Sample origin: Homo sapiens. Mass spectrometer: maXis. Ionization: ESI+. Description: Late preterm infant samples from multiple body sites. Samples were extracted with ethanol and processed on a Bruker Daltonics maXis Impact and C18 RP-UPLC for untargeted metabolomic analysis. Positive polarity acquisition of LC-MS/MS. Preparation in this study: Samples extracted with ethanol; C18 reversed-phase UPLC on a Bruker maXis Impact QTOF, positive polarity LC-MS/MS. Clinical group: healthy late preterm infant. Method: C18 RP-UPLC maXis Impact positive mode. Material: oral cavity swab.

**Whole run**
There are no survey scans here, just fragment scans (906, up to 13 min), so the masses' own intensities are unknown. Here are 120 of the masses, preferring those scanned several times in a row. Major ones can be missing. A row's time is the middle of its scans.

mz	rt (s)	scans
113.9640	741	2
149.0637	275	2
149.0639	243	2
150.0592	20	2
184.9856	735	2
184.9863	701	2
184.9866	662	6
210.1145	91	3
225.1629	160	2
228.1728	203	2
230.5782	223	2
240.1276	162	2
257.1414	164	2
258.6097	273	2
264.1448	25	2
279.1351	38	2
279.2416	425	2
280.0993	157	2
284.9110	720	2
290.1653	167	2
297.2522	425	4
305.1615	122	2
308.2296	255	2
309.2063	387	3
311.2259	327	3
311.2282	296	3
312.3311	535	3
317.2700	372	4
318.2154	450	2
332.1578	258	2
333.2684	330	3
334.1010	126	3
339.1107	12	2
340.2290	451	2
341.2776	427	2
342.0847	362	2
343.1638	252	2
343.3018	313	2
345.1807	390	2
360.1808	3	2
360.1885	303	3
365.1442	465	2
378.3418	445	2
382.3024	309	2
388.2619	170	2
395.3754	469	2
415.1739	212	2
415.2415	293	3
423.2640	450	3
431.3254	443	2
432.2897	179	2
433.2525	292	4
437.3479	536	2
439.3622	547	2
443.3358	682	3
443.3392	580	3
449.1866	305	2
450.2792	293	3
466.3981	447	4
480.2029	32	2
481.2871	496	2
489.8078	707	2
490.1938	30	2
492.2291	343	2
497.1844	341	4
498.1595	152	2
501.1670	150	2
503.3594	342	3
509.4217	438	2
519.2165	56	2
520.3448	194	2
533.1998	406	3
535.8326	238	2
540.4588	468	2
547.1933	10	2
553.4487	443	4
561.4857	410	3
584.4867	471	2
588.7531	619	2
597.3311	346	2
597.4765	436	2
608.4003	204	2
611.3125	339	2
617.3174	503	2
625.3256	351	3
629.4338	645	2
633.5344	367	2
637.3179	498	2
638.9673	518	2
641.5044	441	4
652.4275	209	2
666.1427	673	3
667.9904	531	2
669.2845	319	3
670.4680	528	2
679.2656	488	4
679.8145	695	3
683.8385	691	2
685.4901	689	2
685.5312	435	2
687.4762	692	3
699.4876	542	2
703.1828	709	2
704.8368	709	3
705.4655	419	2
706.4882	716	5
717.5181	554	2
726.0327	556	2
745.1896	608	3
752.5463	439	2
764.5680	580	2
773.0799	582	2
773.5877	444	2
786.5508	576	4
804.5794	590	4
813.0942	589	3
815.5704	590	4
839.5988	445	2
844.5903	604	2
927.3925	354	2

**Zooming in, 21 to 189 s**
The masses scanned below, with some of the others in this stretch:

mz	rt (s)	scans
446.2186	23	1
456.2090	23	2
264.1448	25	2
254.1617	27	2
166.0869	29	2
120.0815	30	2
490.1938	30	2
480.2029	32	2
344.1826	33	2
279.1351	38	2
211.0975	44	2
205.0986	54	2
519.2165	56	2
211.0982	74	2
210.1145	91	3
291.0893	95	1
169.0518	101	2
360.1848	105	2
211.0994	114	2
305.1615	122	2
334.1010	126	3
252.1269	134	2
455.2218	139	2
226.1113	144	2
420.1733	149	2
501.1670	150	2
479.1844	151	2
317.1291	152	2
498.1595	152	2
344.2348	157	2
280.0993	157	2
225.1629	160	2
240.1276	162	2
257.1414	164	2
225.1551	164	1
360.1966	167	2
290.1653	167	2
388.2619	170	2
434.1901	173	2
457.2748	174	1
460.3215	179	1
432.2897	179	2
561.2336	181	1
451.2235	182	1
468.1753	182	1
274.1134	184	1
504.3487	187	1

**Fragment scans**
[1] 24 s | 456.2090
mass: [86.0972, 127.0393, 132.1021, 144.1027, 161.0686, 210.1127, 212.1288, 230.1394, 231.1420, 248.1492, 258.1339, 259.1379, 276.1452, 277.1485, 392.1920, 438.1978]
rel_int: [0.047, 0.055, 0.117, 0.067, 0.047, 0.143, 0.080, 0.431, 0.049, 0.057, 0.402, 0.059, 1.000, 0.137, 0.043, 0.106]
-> C18H34NO12+; most likely C18H33NO12 as [M+H]+. No structure assigned.
Annotated peaks:
  86.0972 C5H12N+
  127.0393 C6H7O3+
  132.1021 C6H14NO2+
  144.1027 C7H14NO2+
  210.1127 C11H16NO3+
  212.1288 C11H18NO3+
  230.1394 C11H20NO4+
  248.1492 C11H22NO5+
  258.1339 C12H20NO5+ (loss of C6H14O7)
  276.1452 C12H22NO6+ (loss of C6H12O6)
  392.1920 C17H30NO9+ (loss of CH2O2 + H2O)
  438.1978 C18H32NO11+ (loss of H2O)
Ranked candidates for C18H33NO12 [M+H]+:
  CC(C)CC(NCC1(O)OCC(O)C(OC2OC(CO)C(O)C(O)C2O)C1O)C(=O)O (23%)
  CC(C)CC(NCC1(O)OC(CO)C(OC2OC(CO)C(O)C(O)C2O)C1O)C(=O)O (13%)
  not listed (64%)

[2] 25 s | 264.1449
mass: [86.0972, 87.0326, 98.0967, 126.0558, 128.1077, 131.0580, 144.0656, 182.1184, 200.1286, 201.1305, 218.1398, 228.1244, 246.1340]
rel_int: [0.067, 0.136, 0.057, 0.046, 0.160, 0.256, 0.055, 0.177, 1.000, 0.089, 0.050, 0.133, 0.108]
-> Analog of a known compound (CC(C)(C)C(N)C(=O)OCC(=O)C(O)C(O)C(O)CO); mass difference -30.0106, -CH2O. That gives C11H21NO6 ([M+H]+). The link is tentative.
Annotated peaks:
  86.0972 C5H12N+ (loss of C6H10O6)
  98.0967 C6H12N+ (loss of C5H10O6)
  126.0558 C6H8NO2+
  128.1077 C7H14NO+ (loss of C4H8O5)
  182.1184 C10H16NO2+
  200.1286 C10H18NO3+ (loss of CH2O2 + H2O)
  218.1398 C10H20NO4+ (loss of CH2O2)
  228.1244 C11H18NO4+ (loss of 2 H2O)
  246.1340 C11H20NO5+ (loss of H2O)

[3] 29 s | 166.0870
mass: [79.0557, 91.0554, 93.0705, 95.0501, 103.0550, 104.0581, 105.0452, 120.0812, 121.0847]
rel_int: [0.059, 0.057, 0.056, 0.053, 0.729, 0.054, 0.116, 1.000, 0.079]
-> Neutral formula C9H11NO2 ([M+H]+); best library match Phenylalanine, SMILES NC(Cc1ccccc1)C(=O)O. Class: Carboxylic acids and derivatives.
Annotated peaks:
  79.0557 C6H7+ (*c1ccccc1)
  91.0554 C7H7+ benzyl/tropylium
  93.0705 C7H9+ (*Cc1ccccc1)
  95.0501 C6H7O+ (loss of C3H5NO)
  103.0550 C8H7+ (loss of CH5NO2)
  120.0812 C8H10N+ phenylalanine immonium

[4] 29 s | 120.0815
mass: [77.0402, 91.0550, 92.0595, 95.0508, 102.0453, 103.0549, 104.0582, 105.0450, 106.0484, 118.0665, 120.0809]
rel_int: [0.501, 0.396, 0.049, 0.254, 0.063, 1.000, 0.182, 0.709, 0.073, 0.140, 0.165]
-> Ion formula C8H10N+; adduct and structure open. May be an in-source fragment.
Annotated peaks:
  77.0402 C6H5+ (loss of C2H5N)
  91.0550 C7H7+ (loss of CH3N)
  103.0549 C8H7+ (loss of NH3)
  120.0809 C8H10N+ (precursor)

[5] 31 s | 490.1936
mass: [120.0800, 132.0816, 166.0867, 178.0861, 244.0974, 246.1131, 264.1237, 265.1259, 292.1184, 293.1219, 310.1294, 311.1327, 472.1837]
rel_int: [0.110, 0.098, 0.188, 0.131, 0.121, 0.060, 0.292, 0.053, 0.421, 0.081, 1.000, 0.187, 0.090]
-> C21H32NO12+; most likely C21H31NO12 as [M+H]+. No structure assigned. Likely class: Carboxylic acids and derivatives.
Annotated peaks:
  120.0800 C8H10N+
  132.0816 C9H10N+
  166.0867 C9H12NO2+
  178.0861 C10H12NO2+
  244.0974 C14H14NO3+
  246.1131 C14H16NO3+
  264.1237 C14H18NO4+
  292.1184 C15H18NO5+ (loss of C6H14O7)
  310.1294 C15H20NO6+ (loss of C6H12O6)
  472.1837 C21H30NO11+ (loss of H2O)
Ranked candidates for C21H31NO12 [M+H]+:
  O=C(O)C(Cc1ccccc1)NCC1(O)OCC(O)C(OC2OC(CO)C(O)C(O)C2O)C1O (24%)
  O=C(O)C(Cc1ccccc1)NCC1(O)OC(CO)C(OC2OC(CO)C(O)C(O)C2O)C1O (in silico) (6%)
  not listed (70%)

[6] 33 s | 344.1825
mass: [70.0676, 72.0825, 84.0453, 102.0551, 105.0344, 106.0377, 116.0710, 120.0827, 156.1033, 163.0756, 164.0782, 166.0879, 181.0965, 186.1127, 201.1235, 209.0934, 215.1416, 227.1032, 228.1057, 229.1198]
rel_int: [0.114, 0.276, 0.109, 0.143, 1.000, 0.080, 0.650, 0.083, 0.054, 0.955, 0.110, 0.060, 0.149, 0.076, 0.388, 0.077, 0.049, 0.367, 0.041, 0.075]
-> C15H26N3O6+; most likely C15H25N3O6 as [M+H]+. No structure assigned. Likely class: Carboxylic acids and derivatives.
Annotated peaks:
  72.0825 C4H10N+
  84.0453 C4H6NO+
  102.0551 C4H8NO2+
  105.0344 C7H5O+
  116.0710 C5H10NO2+
  120.0827 C8H10N+
  156.1033 C8H14NO2+ (loss of C7H12N2O4)
  163.0756 C10H11O2+ (loss of C5H15N3O4)
  166.0879 C9H12NO2+ (loss of C6H14N2O4)
  181.0965 C9H13N2O2+ (loss of C6H13NO4)
  186.1127 C9H16NO3+ (loss of C6H10N2O3)
  201.1235 C9H17N2O3+ (loss of C6H9NO3)
  209.0934 C10H13N2O3+ (loss of C5H13NO3)
  215.1416 C10H19N2O3+ (loss of C5H7NO3)
  227.1032 C10H15N2O4+ (loss of C5H11NO2)
  229.1198 C10H17N2O4+ (loss of C5H9NO2)
Ranked candidates for C15H25N3O6 [M+H]+:
  Glu-Val-Pro, CC(C)C(NC(=O)C(N)CCC(=O)O)C(=O)N1CCCC1C(=O)O (48%)
  not listed (52%)

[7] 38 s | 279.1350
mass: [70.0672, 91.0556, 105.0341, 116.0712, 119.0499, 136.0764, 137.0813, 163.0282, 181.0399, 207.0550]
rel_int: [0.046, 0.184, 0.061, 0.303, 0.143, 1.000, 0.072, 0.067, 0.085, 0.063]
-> C14H18N2O4, [M+H]+: tyrosyl-proline or an isomer (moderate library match). NC(Cc1ccc(O)cc1)C(=O)N1CCCC1C(=O)O. Belongs to Organic acids and derivatives > Carboxylic acids and derivatives.
Annotated peaks:
  70.0672 C4H8N+
  91.0556 C7H7+ (loss of C7H12N2O4)
  116.0712 C5H10NO2+ (loss of C9H9NO2)
  119.0499 C8H7O+ (loss of C6H12N2O3)
  136.0764 C8H10NO+ (loss of C6H9NO3)

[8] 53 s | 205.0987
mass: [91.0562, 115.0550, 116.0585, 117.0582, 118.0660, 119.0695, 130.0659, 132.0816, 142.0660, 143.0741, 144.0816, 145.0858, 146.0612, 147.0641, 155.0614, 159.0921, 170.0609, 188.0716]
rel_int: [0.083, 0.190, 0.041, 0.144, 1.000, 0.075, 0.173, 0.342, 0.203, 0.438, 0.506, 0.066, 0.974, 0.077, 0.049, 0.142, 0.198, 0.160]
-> [M+H]+ of Tryptophan (C11H12N2O2); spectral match. c1cccc2c(CC(N)C(=O)O)c[nH]c12 Regioisomers cannot be ruled out by MS2. Class: Indoles and derivatives.
Annotated peaks:
  91.0562 C7H7+ (loss of C4H6N2O2)
  115.0550 C9H7+ (loss of C2H6N2O2)
  118.0660 C8H8N+ (*c1c[nH]c2ccccc12)
  130.0659 C9H8N+ indolylmethyl (quinolinium)
  132.0816 C9H10N+ (*Cc1c[nH]c2ccccc12)
  142.0660 C10H8N+ (loss of CH5NO2)
  144.0816 C10H10N+ (loss of CH3NO2)
  146.0612 C9H8NO+ (loss of C2H5NO)
  159.0921 C10H11N2+ tryptophan immonium
  170.0609 C11H8NO+ (loss of H2O + NH3)
  188.0716 C11H10NO2+ (loss of NH3)

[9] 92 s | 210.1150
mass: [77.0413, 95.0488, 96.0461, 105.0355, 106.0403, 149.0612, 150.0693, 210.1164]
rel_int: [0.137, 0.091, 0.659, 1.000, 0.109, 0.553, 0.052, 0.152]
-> Ion formula C11H16NO3+; adduct and structure open.
Annotated peaks:
  95.0488 C6H7O+ (loss of C5H9NO2)
  96.0461 C5H6NO+ (loss of C6H10O2)
  105.0355 C7H5O+ (loss of C4H11NO2)
  149.0612 C9H9O2+ (loss of C2H7NO)
Ranked candidates for C11H15NO3 [M+H]+:
  N,N-bis(2-hydroxyethyl)benzamide, O=C(c1ccccc1)N(CCO)CCO (22%)
  not listed (78%)

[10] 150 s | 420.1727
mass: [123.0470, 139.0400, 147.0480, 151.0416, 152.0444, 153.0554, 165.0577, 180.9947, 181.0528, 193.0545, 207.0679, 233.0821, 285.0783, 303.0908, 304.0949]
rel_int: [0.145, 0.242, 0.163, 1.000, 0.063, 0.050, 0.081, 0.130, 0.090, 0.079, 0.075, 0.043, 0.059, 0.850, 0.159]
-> C21H24F2N3O4+ fits the precursor's mass; [M+H]+ of C21H23F2N3O4. Structure not assigned.
Annotated peaks:
  123.0470 C4H8FO3+
  165.0577 C6H10FO4+
  207.0679 C11H11O4+
  233.0821 C13H13O4+ (loss of C8H11F2N3)

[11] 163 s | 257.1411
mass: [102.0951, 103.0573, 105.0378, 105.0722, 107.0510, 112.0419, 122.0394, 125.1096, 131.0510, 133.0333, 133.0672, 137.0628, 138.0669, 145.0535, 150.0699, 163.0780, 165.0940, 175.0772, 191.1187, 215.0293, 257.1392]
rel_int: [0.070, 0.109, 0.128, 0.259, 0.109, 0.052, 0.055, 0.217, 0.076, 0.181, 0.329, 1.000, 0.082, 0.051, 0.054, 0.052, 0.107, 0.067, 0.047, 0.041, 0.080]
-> C13H21O5+; most likely C13H20O5 as [M+H]+. No structure assigned. Some main peaks are unassigned, so the spectrum may be mixed.

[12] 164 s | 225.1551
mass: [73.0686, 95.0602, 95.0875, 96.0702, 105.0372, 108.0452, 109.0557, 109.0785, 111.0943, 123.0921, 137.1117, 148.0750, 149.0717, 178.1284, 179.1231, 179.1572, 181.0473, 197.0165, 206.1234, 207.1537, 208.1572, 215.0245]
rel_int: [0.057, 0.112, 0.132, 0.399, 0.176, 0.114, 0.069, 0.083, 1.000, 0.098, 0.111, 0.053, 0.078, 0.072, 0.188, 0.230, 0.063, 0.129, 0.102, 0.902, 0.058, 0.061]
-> Not annotated.

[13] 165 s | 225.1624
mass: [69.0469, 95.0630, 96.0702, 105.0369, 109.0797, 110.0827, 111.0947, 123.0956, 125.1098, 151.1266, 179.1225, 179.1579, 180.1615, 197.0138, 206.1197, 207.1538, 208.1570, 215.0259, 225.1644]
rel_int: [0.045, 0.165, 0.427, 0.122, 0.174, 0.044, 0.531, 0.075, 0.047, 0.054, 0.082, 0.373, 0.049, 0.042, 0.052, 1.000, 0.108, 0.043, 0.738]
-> Mass differences fit H2O to 207.1538, CH2O2 to 179.1579.

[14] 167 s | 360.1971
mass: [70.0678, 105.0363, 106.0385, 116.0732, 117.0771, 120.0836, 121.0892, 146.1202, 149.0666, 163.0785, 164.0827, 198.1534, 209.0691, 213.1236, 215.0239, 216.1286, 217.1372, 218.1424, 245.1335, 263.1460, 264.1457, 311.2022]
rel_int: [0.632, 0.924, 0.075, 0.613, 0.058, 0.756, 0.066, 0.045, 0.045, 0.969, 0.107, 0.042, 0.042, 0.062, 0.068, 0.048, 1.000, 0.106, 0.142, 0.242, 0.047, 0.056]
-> C16H30N3O4S+; most likely C16H29N3O4S as [M+H]+. No structure assigned. This scan alone may not settle the call.
Annotated peaks:
  116.0732 C5H10NO2+
  120.0836 C5H14NS+
  146.1202 C7H16NO2+
  213.1236 C10H17N2O3+ (loss of C6H13NOS)
  245.1335 C11H21N2O2S+ (loss of C5H9NO2)
  263.1460 C11H23N2O3S+ (loss of C5H7NO)
  264.1457 C15H22NOS+
  311.2022 C16H27N2O4+ (loss of H3NS)

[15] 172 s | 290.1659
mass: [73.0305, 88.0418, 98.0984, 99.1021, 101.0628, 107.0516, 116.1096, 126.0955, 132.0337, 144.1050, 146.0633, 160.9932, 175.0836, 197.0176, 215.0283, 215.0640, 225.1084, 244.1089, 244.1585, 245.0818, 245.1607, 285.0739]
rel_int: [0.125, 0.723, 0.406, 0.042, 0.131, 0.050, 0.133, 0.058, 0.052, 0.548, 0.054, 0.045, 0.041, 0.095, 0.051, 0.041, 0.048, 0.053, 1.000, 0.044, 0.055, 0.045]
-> Small ions: 116.1096 C6H14NO+, 98.0984 C6H12N+, 73.0305 C3H5O2+.

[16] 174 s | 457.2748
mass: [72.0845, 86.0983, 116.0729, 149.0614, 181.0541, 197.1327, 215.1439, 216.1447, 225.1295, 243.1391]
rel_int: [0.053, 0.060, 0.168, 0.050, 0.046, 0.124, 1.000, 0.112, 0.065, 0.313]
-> Ranked ion formulas (unconfirmed): C23H41N2O5S+, score 0.18. Small ions: 116.0729 C5H10NO2+, 86.0983 C5H12N+.

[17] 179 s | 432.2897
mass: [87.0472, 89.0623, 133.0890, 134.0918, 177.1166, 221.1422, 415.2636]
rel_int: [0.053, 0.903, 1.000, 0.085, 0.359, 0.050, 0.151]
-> Best ion formula, uncertain: C24H38N3O4+. This scan alone may not settle the call.
Annotated peaks:
  415.2636 C24H35N2O4+ (loss of NH3)

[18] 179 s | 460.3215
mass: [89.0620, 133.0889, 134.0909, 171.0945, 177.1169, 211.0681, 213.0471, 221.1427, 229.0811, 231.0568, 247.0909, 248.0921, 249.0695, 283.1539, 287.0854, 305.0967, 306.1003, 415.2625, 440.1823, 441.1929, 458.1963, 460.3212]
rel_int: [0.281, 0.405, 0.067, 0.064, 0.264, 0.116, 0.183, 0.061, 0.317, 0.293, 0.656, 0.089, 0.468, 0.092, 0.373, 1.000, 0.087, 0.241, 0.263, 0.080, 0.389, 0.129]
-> Mass differences fit C2H7N to 415.2625. Small ions: 89.0620 C4H9O2+.

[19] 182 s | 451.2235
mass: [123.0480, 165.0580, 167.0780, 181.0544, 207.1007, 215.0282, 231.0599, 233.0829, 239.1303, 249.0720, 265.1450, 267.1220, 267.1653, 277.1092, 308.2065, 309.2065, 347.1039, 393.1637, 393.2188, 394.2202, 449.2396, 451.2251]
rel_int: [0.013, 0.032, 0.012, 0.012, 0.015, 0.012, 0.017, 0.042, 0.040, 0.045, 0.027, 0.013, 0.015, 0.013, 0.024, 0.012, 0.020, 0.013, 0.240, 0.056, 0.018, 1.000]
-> Best ion formula, uncertain: C24H32N2NaO5+.
Annotated peaks:
  233.0829 C13H13O4+
  239.1303 C13H19O4+
  249.0720 C11H14NaO5+
  308.2065 C21H26NO+ (loss of C3H6NNaO4)
  451.2251 C24H32N2NaO5+ (precursor)
Ranked candidates for C24H32N2O5 [M+Na]+:
  Bedoradrine, CN(C)C(=O)COc1ccc2c(c1)CC(NCC(O)c1ccc(O)c(CCO)c1)CC2 (10%)
  not listed (90%)

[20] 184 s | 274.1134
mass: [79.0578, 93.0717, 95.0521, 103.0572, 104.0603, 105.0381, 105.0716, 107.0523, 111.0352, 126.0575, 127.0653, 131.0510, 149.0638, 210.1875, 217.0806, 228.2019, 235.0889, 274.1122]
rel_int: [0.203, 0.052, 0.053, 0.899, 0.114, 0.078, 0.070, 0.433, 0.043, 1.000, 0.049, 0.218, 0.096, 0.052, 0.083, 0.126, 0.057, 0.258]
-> Small ions: 126.0575 C6H8NO2+, 93.0717 C7H9+.

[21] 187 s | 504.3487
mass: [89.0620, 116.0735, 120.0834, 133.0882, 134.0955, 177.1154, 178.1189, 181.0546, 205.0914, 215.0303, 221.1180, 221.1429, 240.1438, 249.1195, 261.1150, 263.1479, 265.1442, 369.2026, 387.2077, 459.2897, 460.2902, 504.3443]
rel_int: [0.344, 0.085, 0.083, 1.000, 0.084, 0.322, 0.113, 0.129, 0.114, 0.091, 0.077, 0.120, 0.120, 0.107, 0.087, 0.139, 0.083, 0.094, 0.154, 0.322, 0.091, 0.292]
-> Mass differences fit C2H7N to 459.2897. Small ions: 89.0620 C4H9O2+.

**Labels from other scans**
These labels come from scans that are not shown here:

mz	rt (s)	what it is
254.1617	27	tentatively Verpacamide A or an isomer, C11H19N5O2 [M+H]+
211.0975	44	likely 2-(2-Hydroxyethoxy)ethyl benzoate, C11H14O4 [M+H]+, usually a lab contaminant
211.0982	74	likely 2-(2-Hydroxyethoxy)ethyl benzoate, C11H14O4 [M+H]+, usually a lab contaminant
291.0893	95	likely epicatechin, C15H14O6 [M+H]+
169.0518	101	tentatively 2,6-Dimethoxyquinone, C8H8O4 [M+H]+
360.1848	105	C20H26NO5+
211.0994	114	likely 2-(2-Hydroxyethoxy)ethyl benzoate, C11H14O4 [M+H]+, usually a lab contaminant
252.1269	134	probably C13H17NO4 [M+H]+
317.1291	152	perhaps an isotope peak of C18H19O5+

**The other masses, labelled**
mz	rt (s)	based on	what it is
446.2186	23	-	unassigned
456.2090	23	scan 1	probably C18H33NO12 [M+H]+
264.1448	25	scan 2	probably C11H21NO6 [M+H]+
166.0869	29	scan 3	putatively Phenylalanine, C9H11NO2 [M+H]+
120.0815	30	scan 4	C8H10N+
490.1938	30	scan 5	probably C21H31NO12 [M+H]+
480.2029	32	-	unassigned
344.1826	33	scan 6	probably C15H25N3O6 [M+H]+
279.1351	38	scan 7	tentatively tyrosyl-proline or an isomer, C14H18N2O4 [M+H]+
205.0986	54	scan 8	putatively Tryptophan, C11H12N2O2 [M+H]+
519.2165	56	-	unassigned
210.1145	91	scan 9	C11H16NO3+
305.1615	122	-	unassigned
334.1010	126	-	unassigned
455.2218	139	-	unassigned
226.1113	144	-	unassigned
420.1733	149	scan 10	probably C21H23F2N3O4 [M+H]+
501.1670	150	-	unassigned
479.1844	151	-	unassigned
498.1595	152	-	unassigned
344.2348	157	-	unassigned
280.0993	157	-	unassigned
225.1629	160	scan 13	unassigned
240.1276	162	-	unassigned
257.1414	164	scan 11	probably C13H20O5 [M+H]+ (the spectrum may be mixed)
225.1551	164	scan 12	unassigned
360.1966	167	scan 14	probably C16H29N3O4S [M+H]+
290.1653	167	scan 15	unassigned
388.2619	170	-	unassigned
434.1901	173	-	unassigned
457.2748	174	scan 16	unassigned
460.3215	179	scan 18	unassigned
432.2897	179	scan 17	tentatively C24H38N3O4+
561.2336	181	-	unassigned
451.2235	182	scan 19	tentatively C24H32N2NaO5+
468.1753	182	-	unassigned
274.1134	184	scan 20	unassigned
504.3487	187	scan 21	unassigned